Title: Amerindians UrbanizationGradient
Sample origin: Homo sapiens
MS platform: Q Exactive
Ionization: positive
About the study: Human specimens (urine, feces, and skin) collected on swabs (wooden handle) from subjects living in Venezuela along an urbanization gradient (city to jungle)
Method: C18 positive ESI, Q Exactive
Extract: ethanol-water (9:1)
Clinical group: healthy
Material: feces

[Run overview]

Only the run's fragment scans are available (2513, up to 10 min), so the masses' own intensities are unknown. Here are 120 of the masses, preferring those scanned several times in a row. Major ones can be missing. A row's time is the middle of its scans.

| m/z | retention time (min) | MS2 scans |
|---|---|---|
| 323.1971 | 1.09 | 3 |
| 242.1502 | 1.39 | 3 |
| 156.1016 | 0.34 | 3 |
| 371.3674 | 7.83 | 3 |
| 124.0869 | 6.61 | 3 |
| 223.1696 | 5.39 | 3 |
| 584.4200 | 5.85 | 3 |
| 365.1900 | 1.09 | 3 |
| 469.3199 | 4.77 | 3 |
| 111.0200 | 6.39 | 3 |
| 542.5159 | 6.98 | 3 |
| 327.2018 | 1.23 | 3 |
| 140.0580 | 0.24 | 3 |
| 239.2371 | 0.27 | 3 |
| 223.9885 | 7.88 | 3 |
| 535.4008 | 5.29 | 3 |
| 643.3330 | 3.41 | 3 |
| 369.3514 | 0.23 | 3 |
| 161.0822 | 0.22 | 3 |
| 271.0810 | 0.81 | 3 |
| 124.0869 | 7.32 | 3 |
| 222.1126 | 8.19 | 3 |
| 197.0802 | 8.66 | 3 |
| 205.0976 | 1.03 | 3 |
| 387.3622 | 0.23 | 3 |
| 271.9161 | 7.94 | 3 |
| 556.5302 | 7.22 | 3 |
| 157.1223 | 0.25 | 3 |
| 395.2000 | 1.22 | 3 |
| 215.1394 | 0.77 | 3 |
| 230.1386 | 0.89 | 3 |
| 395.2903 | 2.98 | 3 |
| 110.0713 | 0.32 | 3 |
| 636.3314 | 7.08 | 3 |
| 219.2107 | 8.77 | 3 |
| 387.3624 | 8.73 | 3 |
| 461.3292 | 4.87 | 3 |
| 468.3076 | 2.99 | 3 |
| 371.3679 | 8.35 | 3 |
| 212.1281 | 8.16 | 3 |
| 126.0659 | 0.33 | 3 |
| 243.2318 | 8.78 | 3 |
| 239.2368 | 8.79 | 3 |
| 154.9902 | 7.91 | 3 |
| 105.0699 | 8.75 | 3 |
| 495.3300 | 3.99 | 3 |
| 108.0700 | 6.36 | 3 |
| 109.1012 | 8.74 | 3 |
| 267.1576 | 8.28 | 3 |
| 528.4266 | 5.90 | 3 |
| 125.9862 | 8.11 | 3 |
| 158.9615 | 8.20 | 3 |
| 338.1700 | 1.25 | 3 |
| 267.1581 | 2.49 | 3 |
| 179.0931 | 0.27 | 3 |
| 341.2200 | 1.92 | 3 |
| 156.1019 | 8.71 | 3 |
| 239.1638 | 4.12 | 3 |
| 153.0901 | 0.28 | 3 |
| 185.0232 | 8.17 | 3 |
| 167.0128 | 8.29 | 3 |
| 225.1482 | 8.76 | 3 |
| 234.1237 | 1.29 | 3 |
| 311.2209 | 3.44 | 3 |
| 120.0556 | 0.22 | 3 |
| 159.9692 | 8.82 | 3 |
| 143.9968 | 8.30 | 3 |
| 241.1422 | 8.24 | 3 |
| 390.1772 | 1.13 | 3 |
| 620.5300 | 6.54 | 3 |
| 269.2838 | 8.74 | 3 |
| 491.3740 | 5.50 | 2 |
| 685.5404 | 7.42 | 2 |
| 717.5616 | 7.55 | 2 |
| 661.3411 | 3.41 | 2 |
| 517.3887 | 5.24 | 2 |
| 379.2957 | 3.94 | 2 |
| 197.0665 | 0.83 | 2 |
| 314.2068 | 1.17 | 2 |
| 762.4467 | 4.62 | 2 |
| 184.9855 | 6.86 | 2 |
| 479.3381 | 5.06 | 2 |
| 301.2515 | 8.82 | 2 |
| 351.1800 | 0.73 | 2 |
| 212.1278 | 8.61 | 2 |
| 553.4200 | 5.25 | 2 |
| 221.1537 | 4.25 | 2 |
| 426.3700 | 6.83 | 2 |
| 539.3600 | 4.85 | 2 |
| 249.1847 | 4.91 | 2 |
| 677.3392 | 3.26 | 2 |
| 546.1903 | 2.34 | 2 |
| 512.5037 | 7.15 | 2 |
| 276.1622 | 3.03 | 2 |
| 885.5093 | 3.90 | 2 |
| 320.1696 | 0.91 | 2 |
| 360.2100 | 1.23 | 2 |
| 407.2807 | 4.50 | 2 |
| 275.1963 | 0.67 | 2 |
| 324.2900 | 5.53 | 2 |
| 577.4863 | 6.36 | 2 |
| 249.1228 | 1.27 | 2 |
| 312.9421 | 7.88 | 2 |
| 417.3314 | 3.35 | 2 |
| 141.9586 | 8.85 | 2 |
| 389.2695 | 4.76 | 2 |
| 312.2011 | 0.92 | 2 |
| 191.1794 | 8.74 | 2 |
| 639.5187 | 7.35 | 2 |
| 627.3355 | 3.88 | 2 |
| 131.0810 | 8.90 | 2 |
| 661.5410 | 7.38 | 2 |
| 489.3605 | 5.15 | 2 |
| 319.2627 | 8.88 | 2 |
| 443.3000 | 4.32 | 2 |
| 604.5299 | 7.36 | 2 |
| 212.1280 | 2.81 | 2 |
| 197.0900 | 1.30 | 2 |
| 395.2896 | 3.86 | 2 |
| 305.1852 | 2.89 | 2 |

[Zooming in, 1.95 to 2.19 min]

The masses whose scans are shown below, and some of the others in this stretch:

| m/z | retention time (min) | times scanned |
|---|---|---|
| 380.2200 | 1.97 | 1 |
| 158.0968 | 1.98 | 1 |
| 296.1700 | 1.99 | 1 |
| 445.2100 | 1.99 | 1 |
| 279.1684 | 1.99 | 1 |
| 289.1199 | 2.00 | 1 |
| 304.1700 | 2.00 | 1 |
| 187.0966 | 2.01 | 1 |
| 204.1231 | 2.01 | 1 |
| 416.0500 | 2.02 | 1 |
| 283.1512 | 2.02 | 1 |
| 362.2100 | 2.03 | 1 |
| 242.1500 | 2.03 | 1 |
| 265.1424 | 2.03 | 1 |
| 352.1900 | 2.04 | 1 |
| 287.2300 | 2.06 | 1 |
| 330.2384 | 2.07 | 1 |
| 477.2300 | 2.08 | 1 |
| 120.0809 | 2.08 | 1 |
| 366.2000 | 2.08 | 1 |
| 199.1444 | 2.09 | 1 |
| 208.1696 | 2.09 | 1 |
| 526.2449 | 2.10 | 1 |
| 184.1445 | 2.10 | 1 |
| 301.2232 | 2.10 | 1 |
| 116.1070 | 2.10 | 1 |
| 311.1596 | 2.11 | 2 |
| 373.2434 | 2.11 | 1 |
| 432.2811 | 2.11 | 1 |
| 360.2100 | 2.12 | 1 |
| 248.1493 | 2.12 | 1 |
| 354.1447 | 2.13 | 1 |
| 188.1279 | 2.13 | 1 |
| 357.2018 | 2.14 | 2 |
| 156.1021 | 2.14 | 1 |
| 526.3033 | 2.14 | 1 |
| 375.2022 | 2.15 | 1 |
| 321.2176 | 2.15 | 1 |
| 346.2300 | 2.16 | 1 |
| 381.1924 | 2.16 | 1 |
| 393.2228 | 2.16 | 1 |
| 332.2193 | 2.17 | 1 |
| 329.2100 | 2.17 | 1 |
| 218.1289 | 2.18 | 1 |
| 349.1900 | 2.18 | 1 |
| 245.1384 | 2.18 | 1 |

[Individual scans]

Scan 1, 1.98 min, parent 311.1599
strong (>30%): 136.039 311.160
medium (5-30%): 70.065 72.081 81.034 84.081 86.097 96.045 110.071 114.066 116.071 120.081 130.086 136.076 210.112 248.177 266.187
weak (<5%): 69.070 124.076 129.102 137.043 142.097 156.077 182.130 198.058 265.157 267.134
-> Best ion formula, uncertain: C15H23N2O5+. A better scan would help confirm this. (p = 0.69).
Fragment ions: 70.065 = C4H8N+ | 72.081 = C4H10N+ | 81.034 = C5H5O+ | 84.081 = C5H10N+ | 86.097 = C5H12N+ | 96.045 = C5H6NO+ | 116.071 = C5H10NO2+ (loss of C10H13NO3) | 120.081 = C8H10N+ (loss of C7H13NO5) | 129.102 = C6H13N2O+ (loss of C9H10O4) | 130.086 = C6H12NO2+ (loss of C9H11NO3) | 136.039 = C7H6NO2+ (loss of C8H17NO3) | 136.076 = C8H10NO+ (loss of C7H13NO4) | 210.112 = C11H16NO3+ (loss of C4H7NO2) | 267.134 = C13H19N2O4+ (loss of C2H4O) | 311.160 = precursor
Possible structures for C15H19NO5 [M+NH4]+ (probability): 2-(2-phenylbutanoylamino)pentanedioic acid, CCC(C(=O)NC(CCC(=O)O)C(=O)O)c1ccccc1, p=12% | 2-(4-phenylbutanoylamino)pentanedioic acid, O=C(O)CCC(NC(=O)CCCc1ccccc1)C(=O)O, p=9% | none of these, p=79%

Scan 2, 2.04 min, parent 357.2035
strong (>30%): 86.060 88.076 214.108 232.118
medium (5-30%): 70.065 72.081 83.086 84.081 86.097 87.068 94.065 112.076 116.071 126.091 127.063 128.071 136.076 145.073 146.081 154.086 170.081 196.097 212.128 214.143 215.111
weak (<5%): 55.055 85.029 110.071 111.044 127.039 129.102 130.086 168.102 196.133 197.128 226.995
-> Tentative formulas, best first: C17H29N2O6+ 0.08. Fragments with one fitting formula: 146.081 C6H12NO3+, 116.071 C5H10NO2+, 94.065 C6H8N+, 88.076 C4H10NO+, 86.097 C5H12N+, 86.060 C4H8NO+, 84.081 C5H10N+, 83.086 C6H11+, 72.081 C4H10N+, 70.065 C4H8N+.

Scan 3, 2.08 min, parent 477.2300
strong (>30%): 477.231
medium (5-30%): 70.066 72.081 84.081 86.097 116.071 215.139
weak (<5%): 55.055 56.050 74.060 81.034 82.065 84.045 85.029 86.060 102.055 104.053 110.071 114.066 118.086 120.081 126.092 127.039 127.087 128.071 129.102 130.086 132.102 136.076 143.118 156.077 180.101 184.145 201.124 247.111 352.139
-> Fragments with one fitting formula: 156.077 C6H10N3O2+, 126.092 C7H12NO+, 120.081 C8H10N+, 118.086 C5H12NO2+, 116.071 C5H10NO2+, 102.055 C4H8NO2+, 86.097 C5H12N+, 86.060 C4H8NO+, 85.029 C4H5O2+, 84.081 C5H10N+, 84.045 C4H6NO+, 82.065 C5H8N+, 74.060 C3H8NO+, 72.081 C4H10N+, 70.066 C4H8N+, 56.050 C3H6N+, 55.055 C4H7+.

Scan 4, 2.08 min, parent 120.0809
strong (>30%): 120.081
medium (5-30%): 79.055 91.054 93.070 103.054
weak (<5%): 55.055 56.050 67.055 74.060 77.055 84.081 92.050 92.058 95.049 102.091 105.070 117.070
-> The ion is C8H10N+. (p = 1.00).
Fragment ions: 56.050 = C3H6N+ (loss of C5H4) | 67.055 = C5H7+ (loss of C3H3N) | 79.055 = C6H7+ (loss of C2H3N) | 91.054 = C7H7+ (loss of CH3N) | 92.050 = C6H6N+ (loss of C2H4) | 93.070 = C7H9+ (loss of HCN) | 103.054 = C8H7+ (loss of NH3) | 120.081 = precursor

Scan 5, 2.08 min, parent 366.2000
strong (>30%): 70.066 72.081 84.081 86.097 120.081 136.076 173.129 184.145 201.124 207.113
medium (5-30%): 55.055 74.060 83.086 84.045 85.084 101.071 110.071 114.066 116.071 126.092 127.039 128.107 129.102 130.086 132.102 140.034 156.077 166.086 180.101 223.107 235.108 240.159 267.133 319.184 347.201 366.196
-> Tentatively Thr-Val-Phe, CC(C)C(NC(=O)C(N)C(C)O)C(=O)NC(Cc1ccccc1)C(=O)O or a related isomer (C18H27N3O5, [M+H]+). (p = 0.56).
Fragment ions: 55.055 = C4H7+ | 70.066 = C4H8N+ | 72.081 = C4H10N+ | 74.060 = C3H8NO+ | 83.086 = C6H11+ | 84.045 = C4H6NO+ | 84.081 = C5H10N+ | 86.097 = C5H12N+ | 101.071 = C4H9N2O+ | 110.071 = C5H8N3+ | 114.066 = C4H8N3O+ | 116.071 = C5H10NO2+ | 120.081 = C8H10N+ | 126.092 = C7H12NO+ | 127.039 = C6H7O3+ | 128.107 = C7H14NO+ | 129.102 = C6H13N2O+ | 130.086 = C6H12NO2+ | 132.102 = C6H14NO2+ | 136.076 = C8H10NO+ | 140.034 = C6H6NO3+ | 156.077 = C6H10N3O2+ | 166.086 = C9H12NO2+ | 173.129 = C8H17N2O2+ (loss of C10H11NO3) | 180.101 = C10H14NO2+ (loss of C8H14N2O3) | 184.145 = C9H18N3O+ (loss of C9H10O4) | 201.124 = C9H17N2O3+ (loss of C9H11NO2) | 207.113 = C11H15N2O2+ (loss of C7H13NO3) | 223.107 = C11H15N2O3+ (loss of C7H13NO2) | 235.108 = C12H15N2O3+ (loss of C6H13NO2) | 240.159 = C13H22NO3+ (loss of C5H6N2O2) | 267.133 = C13H19N2O4+ (loss of C5H9NO)

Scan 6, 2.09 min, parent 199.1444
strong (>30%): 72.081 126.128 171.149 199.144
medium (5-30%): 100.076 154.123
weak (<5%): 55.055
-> The ion is C10H19N2O2+. (p = 1.00).
Fragment ions: 72.081 = C4H10N+ (loss of C6H9NO2) | 100.076 = C5H10NO+ (loss of C5H9NO) | 126.128 = C8H16N+ (loss of C2H3NO2) | 154.123 = C9H16NO+ (loss of CH3NO) | 171.149 = C9H19N2O+ (loss of CO) | 199.144 = precursor

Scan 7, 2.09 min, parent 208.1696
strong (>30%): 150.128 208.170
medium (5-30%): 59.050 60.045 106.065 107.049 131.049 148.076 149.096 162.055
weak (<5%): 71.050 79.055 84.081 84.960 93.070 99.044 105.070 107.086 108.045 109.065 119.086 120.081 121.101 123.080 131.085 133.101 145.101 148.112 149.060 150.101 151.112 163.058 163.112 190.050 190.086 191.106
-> Best ion formula, uncertain: C13H22NO+. (p = 0.59).
Fragment ions: 59.050 = C3H7O+ (loss of C10H15N) | 60.045 = C2H6NO+ (loss of C11H16) | 71.050 = C4H7O+ (loss of C9H15N) | 79.055 = C6H7+ (loss of C7H15NO) | 84.081 = C5H10N+ (loss of C8H12O) | 93.070 = C7H9+ (loss of C6H13NO) | 105.070 = C8H9+ (loss of C5H13NO) | 106.065 = C7H8N+ (loss of C6H14O) | 107.049 = C7H7O+ (loss of C6H15N) | 107.086 = C8H11+ (loss of C5H11NO) | 108.045 = C6H6NO+ (loss of C7H16) | 109.065 = C7H9O+ (loss of C6H13N) | 119.086 = C9H11+ (loss of C4H11NO) | 120.081 = C8H10N+ (loss of C5H12O) | 123.080 = C8H11O+ (loss of C5H11N) | 131.085 = C10H11+ | 145.101 = C11H13+ | 148.112 = C10H14N+ (loss of C3H8O) | 149.096 = C10H13O+ (loss of C3H9N) | 150.128 = C10H16N+ (loss of C3H6O) | 151.112 = C10H15O+ (loss of C3H7N) | 163.112 = C11H15O+ (loss of C2H7N) | 208.170 = precursor

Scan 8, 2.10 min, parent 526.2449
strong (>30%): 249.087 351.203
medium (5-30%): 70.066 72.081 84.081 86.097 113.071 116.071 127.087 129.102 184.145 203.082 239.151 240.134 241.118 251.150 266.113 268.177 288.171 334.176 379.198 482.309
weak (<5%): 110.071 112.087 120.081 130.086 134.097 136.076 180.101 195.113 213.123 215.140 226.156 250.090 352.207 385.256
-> Fragments with one fitting formula: 116.071 C5H10NO2+, 113.071 C5H9N2O+, 86.097 C5H12N+, 84.081 C5H10N+, 72.081 C4H10N+, 70.066 C4H8N+.

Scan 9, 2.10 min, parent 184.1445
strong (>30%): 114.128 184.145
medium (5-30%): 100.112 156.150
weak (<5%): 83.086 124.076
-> Likely formula C9H17N3O ([M+H]+, ion C9H18N3O+). (p = 0.89). Likely class: Carboxylic acids and derivatives.
Fragment ions: 83.086 = C6H11+ (loss of C3H7N3O) | 100.112 = C6H14N+ (loss of C3H4N2O) | 114.128 = C7H16N+ (loss of C2H2N2O) | 156.150 = C8H18N3+ (loss of CO) | 184.145 = precursor
Possible structures for C9H17N3O [M+H]+ (probability): CCCCCC1C(=O)N=C(N)N1C (in silico), p=16% | none of these, p=84%

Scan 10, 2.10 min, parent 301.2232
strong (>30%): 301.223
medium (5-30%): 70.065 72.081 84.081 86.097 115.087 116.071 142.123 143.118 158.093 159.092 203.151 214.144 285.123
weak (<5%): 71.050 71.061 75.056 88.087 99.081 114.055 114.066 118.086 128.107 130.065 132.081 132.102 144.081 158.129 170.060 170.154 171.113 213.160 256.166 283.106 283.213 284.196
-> Likely formula C14H28N4O3 ([M+H]+, ion C14H29N4O3+). (p = 0.85). Likely class: Carboxylic acids and derivatives.
Fragment ions: 70.065 = C4H8N+ | 71.050 = C4H7O+ | 71.061 = C3H7N2+ | 72.081 = C4H10N+ | 75.056 = C2H7N2O+ | 84.081 = C5H10N+ | 86.097 = C5H12N+ | 88.087 = C3H10N3+ | 99.081 = C6H11O+ | 114.055 = C5H8NO2+ (loss of C9H21N3O) | 114.066 = C4H8N3O+ (loss of C10H21NO2) | 115.087 = C5H11N2O+ (loss of C9H18N2O2) | 116.071 = C5H10NO2+ (loss of C9H19N3O) | 118.086 = C5H12NO2+ (loss of C9H17N3O) | 128.107 = C7H14NO+ (loss of C7H15N3O2) | 130.065 = C9H8N+ | 132.081 = C9H10N+ | 132.102 = C6H14NO2+ (loss of C8H15N3O) | 142.123 = C8H16NO+ (loss of C6H13N3O2) | 143.118 = C7H15N2O+ (loss of C7H14N2O2) | 144.081 = C10H10N+ | 158.093 = C6H12N3O2+ (loss of C8H17NO) | 158.129 = C7H16N3O+ (loss of C7H13NO2) | 159.092 = C10H11N2+ | 170.154 = C10H20NO+ (loss of C4H9N3O2) | 171.113 = C8H15N2O2+ (loss of C6H14N2O) | 203.151 = C8H19N4O2+ (loss of C6H10O) | 213.160 = C11H21N2O2+ (loss of C3H8N2O) | 214.144 = C11H20NO3+ (loss of C3H9N3) | 256.166 = C12H22N3O3+ (loss of C2H7N) | 283.213 = C14H27N4O2+ (loss of H2O) | 284.196 = C14H26N3O3+ (loss of NH3) | 301.223 = precursor

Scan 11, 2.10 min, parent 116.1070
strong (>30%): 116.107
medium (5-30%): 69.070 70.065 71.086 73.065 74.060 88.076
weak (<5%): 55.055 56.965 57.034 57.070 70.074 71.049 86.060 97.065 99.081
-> The ion is C6H14NO+. (p = 1.00).
Fragment ions: 55.055 = C4H7+ (loss of C2H7NO) | 57.034 = C3H5O+ (loss of C3H9N) | 57.070 = C4H9+ (loss of C2H5NO) | 69.070 = C5H9+ (loss of CH5NO) | 70.065 = C4H8N+ (loss of C2H6O) | 71.049 = C4H7O+ (loss of C2H7N) | 71.086 = C5H11+ (loss of CH3NO) | 73.065 = C4H9O+ (loss of C2H5N) | 74.060 = C3H8NO+ (loss of C3H6) | 86.060 = C4H8NO+ (loss of C2H6) | 88.076 = C4H10NO+ (loss of C2H4) | 99.081 = C6H11O+ (loss of NH3) | 116.107 = precursor

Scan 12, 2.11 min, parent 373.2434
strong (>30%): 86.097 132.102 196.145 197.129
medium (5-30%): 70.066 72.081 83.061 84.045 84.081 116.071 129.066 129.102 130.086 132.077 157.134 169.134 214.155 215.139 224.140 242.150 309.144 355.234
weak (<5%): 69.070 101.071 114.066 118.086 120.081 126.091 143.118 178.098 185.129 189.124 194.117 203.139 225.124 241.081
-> Likely formula C17H32N4O5 ([M+H]+, ion C17H33N4O5+). (p = 0.97).
Fragment ions: 69.070 = C5H9+ | 70.066 = C4H8N+ | 72.081 = C4H10N+ | 83.061 = C4H7N2+ | 84.045 = C4H6NO+ | 84.081 = C5H10N+ | 86.097 = C5H12N+ | 101.071 = C4H9N2O+ | 116.071 = C5H10NO2+ | 129.066 = C5H9N2O2+ | 129.102 = C6H13N2O+ | 130.086 = C6H12NO2+ | 132.077 = C4H10N3O2+ | 132.102 = C6H14NO2+ | 143.118 = C7H15N2O+ | 157.134 = C8H17N2O+ | 169.134 = C9H17N2O+ | 178.098 = C9H12N3O+ | 189.124 = C8H17N2O3+ (loss of C9H16N2O2) | 196.145 = C10H18N3O+ (loss of C7H15NO4) | 197.129 = C10H17N2O2+ (loss of C7H16N2O3) | 214.155 = C10H20N3O2+ (loss of C7H13NO3) | 215.139 = C10H19N2O3+ (loss of C7H14N2O2) | 224.140 = C11H18N3O2+ (loss of C6H15NO3) | 225.124 = C11H17N2O3+ (loss of C6H16N2O2) | 242.150 = C11H20N3O3+ (loss of C6H13NO2) | 355.234 = C17H31N4O4+ (loss of H2O)
Possible structures for C17H32N4O5 [M+H]+ (probability): Gln-Ile-Leu, CCC(C)C(NC(=O)C(N)CCC(N)=O)C(=O)NC(CC(C)C)C(=O)O, p=8% | Gln-Leu-Ile, CCC(C)C(NC(=O)C(CC(C)C)NC(=O)C(N)CCC(N)=O)C(=O)O, p=5% | Gln-Leu-Leu, CC(C)CC(NC(=O)C(CC(C)C)NC(=O)C(N)CCC(N)=O)C(=O)O, p=5% | none of these, p=82%

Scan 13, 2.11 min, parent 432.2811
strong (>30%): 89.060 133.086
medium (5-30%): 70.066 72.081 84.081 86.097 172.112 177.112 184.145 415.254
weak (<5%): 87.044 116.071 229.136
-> Likely Nonaethylene glycol, OCCOCCOCCOCCOCCOCCOCCOCCOCCO (C18H38O10, [M+NH4]+). (p = 0.82). Likely class: Organooxygen compounds.
Fragment ions: 87.044 = C4H7O2+ | 89.060 = C4H9O2+ from *CCOCCO | 172.112 = C12H14N+ | 177.112 = C8H17O4+ from *CCOCCOCCOCCO | 415.254 = C18H39O10+ (loss of NH3)
Possible structures for C18H38O10 [M+NH4]+ (probability): Nonaethylene glycol, OCCOCCOCCOCCOCCOCCOCCOCCOCCO, p=82% | none of these, p=18%

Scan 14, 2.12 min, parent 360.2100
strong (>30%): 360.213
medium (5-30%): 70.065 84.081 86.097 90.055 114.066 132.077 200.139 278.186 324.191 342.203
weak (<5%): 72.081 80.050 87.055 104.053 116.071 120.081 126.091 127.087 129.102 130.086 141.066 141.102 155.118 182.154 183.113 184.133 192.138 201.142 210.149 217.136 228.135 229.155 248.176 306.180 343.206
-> Best ion formula, uncertain: C16H30N3O6+. (p = 0.68).
Fragment ions: 70.065 = C4H8N+ | 72.081 = C4H10N+ | 80.050 = C5H6N+ | 84.081 = C5H10N+ | 86.097 = C5H12N+ | 87.055 = C3H7N2O+ | 90.055 = C3H8NO2+ | 114.066 = C4H8N3O+ | 116.071 = C5H10NO2+ | 120.081 = C8H10N+ | 126.091 = C7H12NO+ | 127.087 = C6H11N2O+ | 129.102 = C6H13N2O+ | 130.086 = C6H12NO2+ | 132.077 = C4H10N3O2+ | 141.066 = C6H9N2O2+ | 141.102 = C7H13N2O+ | 155.118 = C8H15N2O+ | 182.154 = C11H20NO+ (loss of C5H10N2O5) | 183.113 = C9H15N2O2+ (loss of C7H15NO4) | 184.133 = C10H18NO2+ (loss of C6H12N2O4) | 192.138 = C12H18NO+ (loss of C4H12N2O5) | 200.139 = C9H18N3O2+ (loss of C7H12O4) | 210.149 = C12H20NO2+ (loss of C4H10N2O4) | 228.135 = C10H18N3O3+ (loss of C6H12O3) | 229.155 = C11H21N2O3+ (loss of C5H9NO3) | 248.176 = C14H22N3O+ | 278.186 = C15H24N3O2+ | 306.180 = C16H24N3O3+ (loss of 3 H2O) | 324.191 = C16H26N3O4+ (loss of 2 H2O) | 342.203 = C16H28N3O5+ (loss of H2O) | 360.213 = precursor

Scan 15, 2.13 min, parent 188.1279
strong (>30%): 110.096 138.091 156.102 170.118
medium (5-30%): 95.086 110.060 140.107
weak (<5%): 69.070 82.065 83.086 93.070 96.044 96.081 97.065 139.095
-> Likely formula C9H17NO3 ([M+H]+, ion C9H18NO3+). (p = 0.99).
Fragment ions: 82.065 = C5H8N+ (loss of C4H10O3) | 83.086 = C6H11+ (loss of C3H7NO3) | 95.086 = C7H11+ (loss of C2H7NO3) | 96.044 = C5H6NO+ | 96.081 = C6H10N+ (loss of C3H8O3) | 110.060 = C6H8NO+ | 110.096 = C7H12N+ (loss of C2H6O3) | 138.091 = C8H12NO+ | 140.107 = C8H14NO+ (loss of CH4O2) | 156.102 = C8H14NO2+ (loss of CH4O) | 170.118 = C9H16NO2+ (loss of H2O)

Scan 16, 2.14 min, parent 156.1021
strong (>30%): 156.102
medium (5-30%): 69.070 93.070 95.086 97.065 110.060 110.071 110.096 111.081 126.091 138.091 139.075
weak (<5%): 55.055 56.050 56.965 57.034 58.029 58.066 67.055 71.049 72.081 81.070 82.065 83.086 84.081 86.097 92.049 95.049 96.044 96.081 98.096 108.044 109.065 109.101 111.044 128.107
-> The ion is C8H14NO2+. (p = 0.99).
Fragment ions: 55.055 = C4H7+ (loss of C4H7NO2) | 56.050 = C3H6N+ (loss of C5H8O2) | 57.034 = C3H5O+ (loss of C5H9NO) | 58.029 = C2H4NO+ (loss of C6H10O) | 58.066 = C3H8N+ (loss of C5H6O2) | 67.055 = C5H7+ (loss of C3H7NO2) | 69.070 = C5H9+ (loss of C3H5NO2) | 71.049 = C4H7O+ (loss of C4H7NO) | 72.081 = C4H10N+ (loss of C4H4O2) | 81.070 = C6H9+ (loss of C2H5NO2) | 82.065 = C5H8N+ (loss of C3H6O2) | 83.086 = C6H11+ (loss of C2H3NO2) | 84.081 = C5H10N+ (loss of C3H4O2) | 86.097 = C5H12N+ (loss of C3H2O2) | 92.049 = C6H6N+ | 93.070 = C7H9+ (loss of CH5NO2) | 95.049 = C6H7O+ (loss of C2H7NO) | 95.086 = C7H11+ (loss of CH3NO2) | 96.044 = C5H6NO+ (loss of C3H8O) | 96.081 = C6H10N+ (loss of C2H4O2) | 97.065 = C6H9O+ (loss of C2H5NO) | 98.096 = C6H12N+ (loss of C2H2O2) | 108.044 = C6H6NO+ | 109.065 = C7H9O+ (loss of CH5NO) | 110.060 = C6H8NO+ (loss of C2H6O) | 110.096 = C7H12N+ (loss of CH2O2) | 111.044 = C6H7O2+ (loss of C2H7N) | 111.081 = C7H11O+ (loss of CH3NO) | 126.091 = C7H12NO+ (loss of CH2O) | 128.107 = C7H14NO+ (loss of CO) | 138.091 = C8H12NO+ (loss of H2O) | 139.075 = C8H11O2+ (loss of NH3) | 156.102 = precursor

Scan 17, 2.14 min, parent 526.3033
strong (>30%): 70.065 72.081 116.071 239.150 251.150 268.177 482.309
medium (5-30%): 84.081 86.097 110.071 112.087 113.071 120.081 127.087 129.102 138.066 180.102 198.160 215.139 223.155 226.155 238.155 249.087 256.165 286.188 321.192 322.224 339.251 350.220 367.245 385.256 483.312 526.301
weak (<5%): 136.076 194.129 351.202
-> Fragments with one fitting formula: 120.081 C8H10N+, 116.071 C5H10NO2+, 113.071 C5H9N2O+, 86.097 C5H12N+, 84.081 C5H10N+, 72.081 C4H10N+, 70.065 C4H8N+.

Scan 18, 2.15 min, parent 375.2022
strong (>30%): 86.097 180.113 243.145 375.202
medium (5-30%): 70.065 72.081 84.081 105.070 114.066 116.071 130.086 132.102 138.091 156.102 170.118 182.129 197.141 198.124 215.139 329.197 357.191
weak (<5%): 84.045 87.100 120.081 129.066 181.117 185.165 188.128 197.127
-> Likely formula C19H26N4O4 ([M+H]+, ion C19H27N4O4+). (p = 0.83).
Fragment ions: 70.065 = C4H8N+ | 72.081 = C4H10N+ | 84.081 = C5H10N+ | 86.097 = C5H12N+ | 105.070 = C8H9+ | 114.066 = C4H8N3O+ | 116.071 = C5H10NO2+ | 130.086 = C6H12NO2+ | 132.102 = C6H14NO2+ | 138.091 = C8H12NO+ | 156.102 = C8H14NO2+ | 170.118 = C9H16NO2+ | 180.113 = C9H14N3O+ (loss of C10H13NO3) | 182.129 = C9H16N3O+ (loss of C10H11NO3) | 188.128 = C9H18NO3+ (loss of C10H9N3O) | 197.127 = C10H17N2O2+ (loss of C9H10N2O2) | 197.141 = C9H17N4O+ (loss of C10H10O3) | 198.124 = C9H16N3O2+ (loss of C10H11NO2) | 215.139 = C10H19N2O3+ (loss of C9H8N2O) | 243.145 = C10H19N4O3+ (loss of C9H8O) | 329.197 = C18H25N4O2+ (loss of CH2O2) | 357.191 = C19H25N4O3+ (loss of H2O) | 375.202 = precursor

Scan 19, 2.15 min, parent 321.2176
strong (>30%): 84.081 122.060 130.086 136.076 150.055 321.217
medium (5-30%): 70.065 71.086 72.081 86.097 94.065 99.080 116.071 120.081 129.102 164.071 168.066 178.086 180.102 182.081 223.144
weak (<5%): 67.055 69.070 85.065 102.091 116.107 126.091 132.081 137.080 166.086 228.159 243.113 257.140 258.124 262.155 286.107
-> Likely formula C18H28N2O3 ([M+H]+, ion C18H29N2O3+). (p = 0.80).
Fragment ions: 70.065 = C4H8N+ | 71.086 = C5H11+ | 72.081 = C4H10N+ | 84.081 = C5H10N+ | 85.065 = C5H9O+ | 86.097 = C5H12N+ | 94.065 = C6H8N+ | 99.080 = C6H11O+ | 102.091 = C5H12NO+ | 116.071 = C5H10NO2+ | 116.107 = C6H14NO+ | 120.081 = C8H10N+ | 122.060 = C7H8NO+ (loss of C11H21NO2) | 129.102 = C6H13N2O+ (loss of C12H16O2) | 130.086 = C6H12NO2+ (loss of C12H17NO) | 136.076 = C8H10NO+ (loss of C10H19NO2) | 150.055 = C8H8NO2+ (loss of C10H21NO) | 164.071 = C9H10NO2+ (loss of C9H19NO) | 166.086 = C9H12NO2+ (loss of C9H17NO) | 168.066 = C8H10NO3+ (loss of C10H19N) | 178.086 = C10H12NO2+ (loss of C8H17NO) | 180.102 = C10H14NO2+ (loss of C8H15NO) | 182.081 = C9H12NO3+ (loss of C9H17N) | 223.144 = C12H19N2O2+ (loss of C6H10O) | 228.159 = C12H22NO3+ (loss of C6H7N) | 321.217 = precursor

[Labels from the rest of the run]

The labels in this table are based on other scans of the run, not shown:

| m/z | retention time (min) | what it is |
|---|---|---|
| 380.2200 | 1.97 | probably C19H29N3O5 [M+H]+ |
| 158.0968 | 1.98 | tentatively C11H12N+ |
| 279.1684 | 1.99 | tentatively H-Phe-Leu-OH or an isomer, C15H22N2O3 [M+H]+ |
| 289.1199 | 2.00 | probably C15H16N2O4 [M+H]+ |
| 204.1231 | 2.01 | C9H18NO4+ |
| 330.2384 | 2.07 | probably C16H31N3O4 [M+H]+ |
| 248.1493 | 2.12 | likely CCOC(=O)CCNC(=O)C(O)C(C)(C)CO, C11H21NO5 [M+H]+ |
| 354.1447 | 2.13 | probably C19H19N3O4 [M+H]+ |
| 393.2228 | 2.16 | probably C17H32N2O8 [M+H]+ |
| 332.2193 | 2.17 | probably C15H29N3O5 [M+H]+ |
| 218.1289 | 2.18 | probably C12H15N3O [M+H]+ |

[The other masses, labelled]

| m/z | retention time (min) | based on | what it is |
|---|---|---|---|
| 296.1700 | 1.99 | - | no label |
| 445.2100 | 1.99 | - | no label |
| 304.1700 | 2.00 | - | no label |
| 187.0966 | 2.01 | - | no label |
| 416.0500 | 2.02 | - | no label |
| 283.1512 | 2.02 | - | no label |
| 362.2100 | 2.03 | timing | probably [M+H-H2O]+ of the molecule that gives 380.2200 (C19H29N3O5) |
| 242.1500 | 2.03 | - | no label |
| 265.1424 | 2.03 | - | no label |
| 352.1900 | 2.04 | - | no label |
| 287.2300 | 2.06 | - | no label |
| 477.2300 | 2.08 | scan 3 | no label |
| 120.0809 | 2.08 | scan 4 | C8H10N+ |
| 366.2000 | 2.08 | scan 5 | tentatively Thr-Val-Phe or an isomer, C18H27N3O5 [M+H]+ |
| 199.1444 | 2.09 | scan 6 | C10H19N2O2+ |
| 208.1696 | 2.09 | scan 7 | tentatively C13H22NO+ |
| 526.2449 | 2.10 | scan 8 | no label |
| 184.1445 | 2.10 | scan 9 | probably C9H17N3O [M+H]+ |
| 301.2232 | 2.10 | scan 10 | probably C14H28N4O3 [M+H]+ |
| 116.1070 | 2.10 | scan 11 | C6H14NO+ |
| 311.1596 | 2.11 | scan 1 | tentatively C15H23N2O5+ |
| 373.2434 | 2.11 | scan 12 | probably C17H32N4O5 [M+H]+ |
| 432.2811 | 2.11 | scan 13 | likely Nonaethylene glycol, C18H38O10 [M+NH4]+, usually a lab contaminant |
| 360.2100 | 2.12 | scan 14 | tentatively C16H30N3O6+ |
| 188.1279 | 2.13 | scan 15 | probably C9H17NO3 [M+H]+ |
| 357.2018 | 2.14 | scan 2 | no label |
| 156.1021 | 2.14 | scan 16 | C8H14NO2+ |
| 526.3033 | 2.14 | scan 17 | no label |
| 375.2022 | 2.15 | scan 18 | probably C19H26N4O4 [M+H]+ |
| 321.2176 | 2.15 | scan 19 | probably C18H28N2O3 [M+H]+ |
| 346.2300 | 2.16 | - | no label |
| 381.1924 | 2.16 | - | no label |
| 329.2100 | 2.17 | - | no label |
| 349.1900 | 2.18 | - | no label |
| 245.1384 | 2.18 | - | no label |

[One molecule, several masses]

- At 1.97 min, 2 masses probably come from one molecule, C19H29N3O5: 380.2200 [M+H]+ and 362.2100 [M+H-H2O]+.